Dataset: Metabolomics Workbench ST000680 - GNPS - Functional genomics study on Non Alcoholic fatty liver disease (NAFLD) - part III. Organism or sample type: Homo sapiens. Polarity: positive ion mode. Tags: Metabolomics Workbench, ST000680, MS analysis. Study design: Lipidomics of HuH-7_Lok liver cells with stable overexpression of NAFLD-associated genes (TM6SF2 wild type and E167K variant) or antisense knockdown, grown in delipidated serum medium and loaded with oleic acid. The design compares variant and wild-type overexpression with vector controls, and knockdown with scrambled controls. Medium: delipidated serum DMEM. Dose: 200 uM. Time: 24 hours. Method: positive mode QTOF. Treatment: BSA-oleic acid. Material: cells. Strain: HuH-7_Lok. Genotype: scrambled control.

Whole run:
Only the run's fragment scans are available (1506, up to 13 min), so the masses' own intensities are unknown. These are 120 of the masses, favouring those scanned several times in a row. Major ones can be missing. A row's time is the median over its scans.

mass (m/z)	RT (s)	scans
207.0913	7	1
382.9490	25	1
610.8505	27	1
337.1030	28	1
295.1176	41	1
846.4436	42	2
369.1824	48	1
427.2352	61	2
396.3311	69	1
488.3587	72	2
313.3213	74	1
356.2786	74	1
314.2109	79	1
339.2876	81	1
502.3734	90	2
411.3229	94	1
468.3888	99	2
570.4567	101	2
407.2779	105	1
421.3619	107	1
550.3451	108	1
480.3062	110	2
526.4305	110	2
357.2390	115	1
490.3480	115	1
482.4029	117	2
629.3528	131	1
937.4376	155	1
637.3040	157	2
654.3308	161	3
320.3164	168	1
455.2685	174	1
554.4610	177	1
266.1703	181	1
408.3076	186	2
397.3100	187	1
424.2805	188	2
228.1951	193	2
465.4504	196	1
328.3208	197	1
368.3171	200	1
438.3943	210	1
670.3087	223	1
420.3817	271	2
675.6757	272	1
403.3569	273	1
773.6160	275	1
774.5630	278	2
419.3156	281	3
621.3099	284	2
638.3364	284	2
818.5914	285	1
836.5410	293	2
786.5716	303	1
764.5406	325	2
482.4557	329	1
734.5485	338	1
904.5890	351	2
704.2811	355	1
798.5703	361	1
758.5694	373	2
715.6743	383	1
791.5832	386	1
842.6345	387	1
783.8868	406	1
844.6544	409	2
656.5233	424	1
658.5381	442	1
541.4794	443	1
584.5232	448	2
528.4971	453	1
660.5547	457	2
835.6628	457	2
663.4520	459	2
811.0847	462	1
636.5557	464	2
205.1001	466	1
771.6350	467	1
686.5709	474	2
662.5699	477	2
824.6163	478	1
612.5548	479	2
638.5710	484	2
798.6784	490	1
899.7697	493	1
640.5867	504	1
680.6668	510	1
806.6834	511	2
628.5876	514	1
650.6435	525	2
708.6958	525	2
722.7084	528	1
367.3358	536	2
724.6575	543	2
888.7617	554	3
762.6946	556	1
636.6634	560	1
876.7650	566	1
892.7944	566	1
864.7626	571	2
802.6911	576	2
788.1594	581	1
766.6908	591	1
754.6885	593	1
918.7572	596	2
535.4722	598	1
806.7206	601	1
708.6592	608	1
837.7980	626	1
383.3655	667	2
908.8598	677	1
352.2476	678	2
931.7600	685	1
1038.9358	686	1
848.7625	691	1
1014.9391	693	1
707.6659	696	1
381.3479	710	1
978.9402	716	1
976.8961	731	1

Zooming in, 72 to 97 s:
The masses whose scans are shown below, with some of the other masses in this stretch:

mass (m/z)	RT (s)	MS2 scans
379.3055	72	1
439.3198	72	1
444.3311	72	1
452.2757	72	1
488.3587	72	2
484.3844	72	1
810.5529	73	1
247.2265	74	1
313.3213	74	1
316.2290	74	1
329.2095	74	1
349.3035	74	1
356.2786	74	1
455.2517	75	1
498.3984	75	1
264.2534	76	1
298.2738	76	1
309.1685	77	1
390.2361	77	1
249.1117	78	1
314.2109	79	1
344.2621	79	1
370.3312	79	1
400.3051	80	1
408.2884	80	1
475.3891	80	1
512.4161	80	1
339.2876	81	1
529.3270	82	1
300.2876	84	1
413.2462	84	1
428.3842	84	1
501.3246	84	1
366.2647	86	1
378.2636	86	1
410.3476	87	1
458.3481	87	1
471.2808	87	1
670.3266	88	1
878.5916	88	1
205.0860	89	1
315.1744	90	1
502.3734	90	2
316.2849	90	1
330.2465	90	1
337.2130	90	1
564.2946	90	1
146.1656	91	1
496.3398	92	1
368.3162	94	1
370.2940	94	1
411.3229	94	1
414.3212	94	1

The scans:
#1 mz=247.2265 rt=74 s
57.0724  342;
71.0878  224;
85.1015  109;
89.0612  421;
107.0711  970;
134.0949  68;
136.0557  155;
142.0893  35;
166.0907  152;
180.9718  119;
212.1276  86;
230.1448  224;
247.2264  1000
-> Ion formula probably C14H31O3+. This scan alone may not settle the call.

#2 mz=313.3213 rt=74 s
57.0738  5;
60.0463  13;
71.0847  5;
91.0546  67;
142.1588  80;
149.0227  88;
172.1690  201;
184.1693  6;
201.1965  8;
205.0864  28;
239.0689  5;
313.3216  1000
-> Ion C19H41N2O+, likely [M+H]+ of C19H40N2O; structure open.
Assigned peaks: 313.3216: C19H41N2O+ (precursor); 201.1965: C11H25N2O+; 172.1690: C10H22NO+; 142.1588: C9H20N+; 91.0546: C7H7+

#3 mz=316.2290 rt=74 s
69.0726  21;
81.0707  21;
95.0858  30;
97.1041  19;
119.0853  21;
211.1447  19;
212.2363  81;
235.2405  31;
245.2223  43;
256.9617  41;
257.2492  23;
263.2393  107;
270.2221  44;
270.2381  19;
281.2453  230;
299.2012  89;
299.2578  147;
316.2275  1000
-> Small ions: 119.0853 C9H11+, 95.0858 C7H11+, 81.0707 C6H9+.

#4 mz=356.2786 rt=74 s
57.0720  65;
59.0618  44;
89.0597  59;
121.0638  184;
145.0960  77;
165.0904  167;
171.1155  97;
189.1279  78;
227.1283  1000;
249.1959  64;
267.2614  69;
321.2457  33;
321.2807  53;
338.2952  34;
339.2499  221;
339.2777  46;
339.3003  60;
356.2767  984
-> [M+NH4]+ of C20H34O4, probably CC(C)(C)CC(C)(C)c1ccc(OCCOCCOCCO)cc1.
Assigned peaks: 356.2767: C20H38NO4+ (precursor); 227.1283: C12H19O4+; 189.1279: C13H17O+; 171.1155: C13H15+; 165.0904: C10H13O2+; 121.0638: C8H9O+
Chance of each structure for C20H34O4 [M+NH4]+: 73% CC(C)(C)CC(C)(C)c1ccc(OCCOCCOCCO)cc1; 27% not listed

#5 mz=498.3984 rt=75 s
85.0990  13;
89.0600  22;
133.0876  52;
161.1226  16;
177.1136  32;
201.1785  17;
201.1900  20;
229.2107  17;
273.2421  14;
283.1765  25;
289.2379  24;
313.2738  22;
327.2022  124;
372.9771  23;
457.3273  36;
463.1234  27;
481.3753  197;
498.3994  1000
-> Ion formula probably C25H56NO8+. This scan alone may not settle the call.
Assigned peaks: 498.3994: C25H56NO8+ (precursor); 481.3753: C25H53O8+ loss of NH3; 327.2022: C14H31O8+; 283.1765: C12H27O7+; 273.2421: C16H33O3+; 177.1136: C11H15NO+•; 89.0600: C4H9O2+

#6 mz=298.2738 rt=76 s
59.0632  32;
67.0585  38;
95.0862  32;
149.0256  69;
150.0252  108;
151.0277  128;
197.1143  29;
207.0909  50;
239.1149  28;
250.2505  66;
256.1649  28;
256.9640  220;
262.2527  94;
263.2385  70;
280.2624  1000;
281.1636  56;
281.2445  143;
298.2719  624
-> Ion C18H36NO2+, likely [M+H]+ of C18H35NO2; structure open.
Assigned peaks: 298.2719: C18H36NO2+ (precursor); 280.2624: C18H34NO+ loss of H2O; 262.2527: C18H32N+ loss of 2 H2O

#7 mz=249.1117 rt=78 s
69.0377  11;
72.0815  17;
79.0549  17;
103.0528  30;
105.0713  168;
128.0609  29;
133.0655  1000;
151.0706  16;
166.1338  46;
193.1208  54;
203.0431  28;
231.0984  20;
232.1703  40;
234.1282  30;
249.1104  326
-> Tentative formulas, best first: C14H17O4+ 0.95. The first would be C14H16O4 as [M+H]+. Under C14H17O4+: fragment formulas: 193.1208 C12H17O2+, 133.0655 C9H9O+.

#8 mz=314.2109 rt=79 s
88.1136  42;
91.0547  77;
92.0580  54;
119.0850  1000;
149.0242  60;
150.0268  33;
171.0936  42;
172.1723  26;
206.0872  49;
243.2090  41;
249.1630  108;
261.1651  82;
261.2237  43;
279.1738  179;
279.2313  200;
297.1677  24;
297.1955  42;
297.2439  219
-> Losses from the precursor: H2O + NH3 to 279.1738. Tentative formulas, best first: C20H28NO2+ 0.67. The first would be C20H27NO2 as [M+H]+. Under C20H28NO2+: fragments: 279.1738 C20H23O+, 261.1651 C20H21+, 249.1630 C19H21+, 243.2090 C18H27+, 119.0850 C9H11+, 91.0547 C7H7+.

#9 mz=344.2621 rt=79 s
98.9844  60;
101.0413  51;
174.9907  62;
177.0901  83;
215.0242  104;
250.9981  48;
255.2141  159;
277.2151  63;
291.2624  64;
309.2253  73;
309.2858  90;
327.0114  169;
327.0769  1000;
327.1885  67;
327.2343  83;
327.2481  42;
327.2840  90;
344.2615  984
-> Ion formula probably C19H38NO2S+.

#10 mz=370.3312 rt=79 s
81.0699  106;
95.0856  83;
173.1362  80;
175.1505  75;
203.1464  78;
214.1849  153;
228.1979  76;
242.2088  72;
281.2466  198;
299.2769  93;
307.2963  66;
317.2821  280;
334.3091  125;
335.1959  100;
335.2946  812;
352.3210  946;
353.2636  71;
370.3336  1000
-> Ion C22H44NO3+, likely [M+H]+ of C22H43NO3; structure open.
Assigned peaks: 370.3336: C22H44NO3+ (precursor); 352.3210: C22H42NO2+ loss of H2O; 335.2946: C22H39O2+ loss of H2O + NH3; 334.3091: C22H40NO+ loss of 2 H2O; 317.2821: C22H37O+ loss of 2 H2O + NH3; 281.2466: C18H33O2+ loss of C4H11NO; 95.0856: C7H11+; 81.0699: C6H9+

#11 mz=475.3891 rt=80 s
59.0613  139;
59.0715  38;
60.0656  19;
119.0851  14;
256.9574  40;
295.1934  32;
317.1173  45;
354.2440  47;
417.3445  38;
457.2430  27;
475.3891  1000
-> Small ions: 119.0851 C9H11+, 59.0613 C2H7N2+.

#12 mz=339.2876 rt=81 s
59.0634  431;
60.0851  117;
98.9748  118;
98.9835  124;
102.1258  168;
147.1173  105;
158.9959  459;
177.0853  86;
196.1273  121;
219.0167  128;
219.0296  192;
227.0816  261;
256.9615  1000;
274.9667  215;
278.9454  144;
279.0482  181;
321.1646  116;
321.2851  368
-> No confident match or formula.

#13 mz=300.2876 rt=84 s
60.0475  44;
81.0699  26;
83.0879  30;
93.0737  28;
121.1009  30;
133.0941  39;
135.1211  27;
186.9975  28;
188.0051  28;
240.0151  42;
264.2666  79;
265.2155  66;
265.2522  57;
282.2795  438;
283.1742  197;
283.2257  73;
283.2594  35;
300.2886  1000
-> Ion C18H38NO2+, likely [M+H]+ of C18H37NO2; structure open.
Assigned peaks: 300.2886: C18H38NO2+ (precursor); 282.2795: C18H36NO+ loss of H2O; 265.2522: C18H33O+ loss of H2O + NH3; 264.2666: C18H34N+ loss of 2 H2O; 121.1009: C9H13+; 81.0699: C6H9+

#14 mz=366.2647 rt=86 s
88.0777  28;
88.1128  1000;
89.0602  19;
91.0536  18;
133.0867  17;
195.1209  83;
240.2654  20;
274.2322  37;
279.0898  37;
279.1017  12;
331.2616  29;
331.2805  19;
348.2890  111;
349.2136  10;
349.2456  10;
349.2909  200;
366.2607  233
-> Small ions: 88.1128 C5H14N+. Tentative formulas, best first: C21H36NO4+ 0.22.

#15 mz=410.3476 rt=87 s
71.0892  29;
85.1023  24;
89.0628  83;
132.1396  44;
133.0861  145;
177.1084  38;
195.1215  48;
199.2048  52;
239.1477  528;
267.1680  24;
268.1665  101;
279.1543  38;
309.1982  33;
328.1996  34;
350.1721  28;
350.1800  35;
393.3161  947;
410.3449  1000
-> Ion formula C21H48NO6+; adduct and structure open. This scan alone may not settle the call.

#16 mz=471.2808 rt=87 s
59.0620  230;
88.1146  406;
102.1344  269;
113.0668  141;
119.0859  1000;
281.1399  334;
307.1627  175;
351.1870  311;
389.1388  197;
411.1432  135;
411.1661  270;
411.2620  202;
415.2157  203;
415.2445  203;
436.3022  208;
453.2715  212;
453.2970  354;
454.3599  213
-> Losses from the precursor: H2O to 453.2715, C2H4O2 to 411.2620. Small ions: 119.0859 C9H11+.

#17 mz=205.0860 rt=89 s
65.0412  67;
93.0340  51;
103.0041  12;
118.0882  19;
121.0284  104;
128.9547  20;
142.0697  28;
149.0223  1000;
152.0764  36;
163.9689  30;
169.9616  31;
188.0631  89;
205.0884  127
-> Ion formula probably C12H13O3+. May be an in-source fragment.
Assigned peaks: 149.0223: C8H5O3+ loss of C4H8; 121.0284: C7H5O2+ loss of C5H8O; 93.0340: C6H5O+

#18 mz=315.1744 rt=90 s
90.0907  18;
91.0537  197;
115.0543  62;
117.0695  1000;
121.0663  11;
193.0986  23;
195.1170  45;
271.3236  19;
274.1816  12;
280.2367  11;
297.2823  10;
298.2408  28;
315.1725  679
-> Ion formula probably C23H23O+.
Assigned peaks: 315.1725: C23H23O+ (precursor); 195.1170: C15H15+; 117.0695: C9H9+; 115.0543: C9H7+; 91.0537: C7H7+

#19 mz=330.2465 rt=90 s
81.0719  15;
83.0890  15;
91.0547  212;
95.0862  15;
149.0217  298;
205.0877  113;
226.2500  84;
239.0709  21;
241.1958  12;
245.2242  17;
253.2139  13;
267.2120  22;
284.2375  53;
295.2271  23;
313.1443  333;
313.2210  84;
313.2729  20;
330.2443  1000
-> Ion formula C18H36NO2S+; adduct and structure open.

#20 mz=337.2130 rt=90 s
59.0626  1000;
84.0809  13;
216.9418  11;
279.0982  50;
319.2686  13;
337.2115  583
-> Ion formula C18H34KO3+; adduct and structure open. Another ion of the same compound would help confirm this.

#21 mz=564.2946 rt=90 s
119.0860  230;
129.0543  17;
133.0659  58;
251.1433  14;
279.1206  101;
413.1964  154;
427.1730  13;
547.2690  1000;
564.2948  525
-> Ion formula probably C33H42NO7+.
Assigned peaks: 564.2948: C33H42NO7+ (precursor); 547.2690: C33H39O7+ loss of NH3; 413.1964: C24H29O6+; 279.1206: C15H19O5+; 119.0860: C9H11+

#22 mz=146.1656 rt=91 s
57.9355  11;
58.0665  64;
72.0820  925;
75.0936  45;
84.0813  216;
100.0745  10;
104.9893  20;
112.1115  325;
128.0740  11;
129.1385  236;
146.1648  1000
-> Ion formula probably C7H20N3+. This scan alone may not settle the call.

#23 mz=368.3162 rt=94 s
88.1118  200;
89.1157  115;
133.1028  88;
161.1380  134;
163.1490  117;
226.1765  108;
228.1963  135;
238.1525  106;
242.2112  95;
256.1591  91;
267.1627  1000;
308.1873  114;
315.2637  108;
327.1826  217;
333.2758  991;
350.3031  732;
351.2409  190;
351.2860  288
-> Small ions: 163.1490 C12H19+, 88.1118 C5H14N+.

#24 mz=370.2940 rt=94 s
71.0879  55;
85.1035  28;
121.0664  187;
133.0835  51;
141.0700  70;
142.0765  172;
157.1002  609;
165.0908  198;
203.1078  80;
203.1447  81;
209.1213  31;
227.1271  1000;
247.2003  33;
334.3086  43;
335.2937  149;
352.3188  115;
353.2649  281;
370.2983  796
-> Tentative formulas, best first: C21H40NO4+ 0.79. The first would be C21H36O4 as [M+NH4]+. Under C21H40NO4+: assigned product ions: 227.1271 C12H19O4+, 165.0908 C10H13O2+, 157.1002 C12H13+, 141.0700 C11H9+. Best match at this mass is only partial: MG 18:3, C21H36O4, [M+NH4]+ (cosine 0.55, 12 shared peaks).

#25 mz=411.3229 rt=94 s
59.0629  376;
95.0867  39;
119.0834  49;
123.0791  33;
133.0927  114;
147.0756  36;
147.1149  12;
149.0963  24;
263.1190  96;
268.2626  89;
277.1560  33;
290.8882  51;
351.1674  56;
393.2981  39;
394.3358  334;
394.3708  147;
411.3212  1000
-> Small ions: 149.0963 C10H13O+, 147.0756 C5H11N2O3+.

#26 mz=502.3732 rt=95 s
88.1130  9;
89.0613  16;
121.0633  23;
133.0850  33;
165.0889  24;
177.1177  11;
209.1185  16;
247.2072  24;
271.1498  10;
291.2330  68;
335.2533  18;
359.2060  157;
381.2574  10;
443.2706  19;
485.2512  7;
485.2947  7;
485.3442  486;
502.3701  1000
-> Ion C27H52NO7+, likely [M+NH4]+ of C27H48O7; structure open. This scan alone may not settle the call.
Assigned peaks: 502.3701: C27H52NO7+ (precursor); 485.3442: C27H49O7+ loss of NH3; 359.2060: C18H31O7+
Chance of each structure for C27H48O7 [M+NH4]+: 21% CCCCCCCCCc1ccc(OCCOCCOCCOCCOCCOCCO)cc1; 15% CCCCCCC(C)(C)c1ccc(OCCOCCOCCOCCOCCOCCO)cc1; 7% CCCCCCCCCc1ccccc1OCCOCCOCCOCCOCCOCCO; 57% not listed

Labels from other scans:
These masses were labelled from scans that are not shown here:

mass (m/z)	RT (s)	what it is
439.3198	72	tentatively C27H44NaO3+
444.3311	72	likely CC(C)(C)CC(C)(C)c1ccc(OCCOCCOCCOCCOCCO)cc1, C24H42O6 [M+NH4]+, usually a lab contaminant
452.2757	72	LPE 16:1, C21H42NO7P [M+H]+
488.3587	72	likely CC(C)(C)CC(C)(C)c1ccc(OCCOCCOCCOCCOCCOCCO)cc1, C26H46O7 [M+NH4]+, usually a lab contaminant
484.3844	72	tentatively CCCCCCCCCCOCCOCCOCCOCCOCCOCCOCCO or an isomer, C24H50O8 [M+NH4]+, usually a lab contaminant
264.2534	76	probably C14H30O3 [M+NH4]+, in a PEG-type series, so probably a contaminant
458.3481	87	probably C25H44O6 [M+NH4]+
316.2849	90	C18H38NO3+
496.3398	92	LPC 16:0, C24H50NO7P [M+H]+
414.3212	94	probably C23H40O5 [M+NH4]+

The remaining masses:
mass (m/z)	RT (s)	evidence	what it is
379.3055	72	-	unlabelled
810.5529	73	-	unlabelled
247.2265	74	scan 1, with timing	probably [M+H]+ of the molecule that gives 264.2534 (C14H30O3), in a PEG-type series, so probably a contaminant
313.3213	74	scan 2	probably C19H40N2O [M+H]+
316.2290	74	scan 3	unlabelled
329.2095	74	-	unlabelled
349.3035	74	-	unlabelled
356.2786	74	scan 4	likely CC(C)(C)CC(C)(C)c1ccc(OCCOCCOCCO)cc1, C20H34O4 [M+NH4]+, usually a lab contaminant
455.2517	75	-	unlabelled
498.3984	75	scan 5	tentatively C25H56NO8+
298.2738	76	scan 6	probably C18H35NO2 [M+H]+
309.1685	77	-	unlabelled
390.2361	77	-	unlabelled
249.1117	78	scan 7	unlabelled
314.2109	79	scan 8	unlabelled
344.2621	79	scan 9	tentatively C19H38NO2S+
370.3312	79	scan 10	probably C22H43NO3 [M+H]+
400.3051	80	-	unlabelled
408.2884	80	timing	probably [M+K]+ of the molecule that gives 370.3312 (C22H43NO3)
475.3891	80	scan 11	unlabelled
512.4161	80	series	likely an ethoxylated polymer, one of a series 44.026 Da apart in neutral mass
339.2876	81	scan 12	unlabelled
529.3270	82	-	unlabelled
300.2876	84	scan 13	probably C18H37NO2 [M+H]+
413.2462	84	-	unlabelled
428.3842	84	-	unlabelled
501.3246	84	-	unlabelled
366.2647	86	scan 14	unlabelled
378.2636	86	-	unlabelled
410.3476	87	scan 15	probably C21H48NO6+
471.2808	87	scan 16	unlabelled
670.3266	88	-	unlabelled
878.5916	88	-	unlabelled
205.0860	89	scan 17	tentatively C12H13O3+
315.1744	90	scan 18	tentatively C23H23O+
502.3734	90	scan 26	probably C27H48O7 [M+NH4]+
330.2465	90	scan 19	probably C18H36NO2S+
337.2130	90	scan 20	probably C18H34KO3+
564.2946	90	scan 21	tentatively C33H42NO7+
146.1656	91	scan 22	tentatively C7H20N3+
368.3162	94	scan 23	unlabelled
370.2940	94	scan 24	unlabelled
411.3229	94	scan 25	unlabelled

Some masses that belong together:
- At 76 s, 2 masses probably come from one molecule, C14H30O3, in a PEG-type series, so probably a contaminant: 264.2534 [M+NH4]+ and 247.2265 [M+H]+.
- At 79 s, 2 masses probably come from one molecule, C22H43NO3: 370.3312 [M+H]+ and 408.2884 [M+K]+.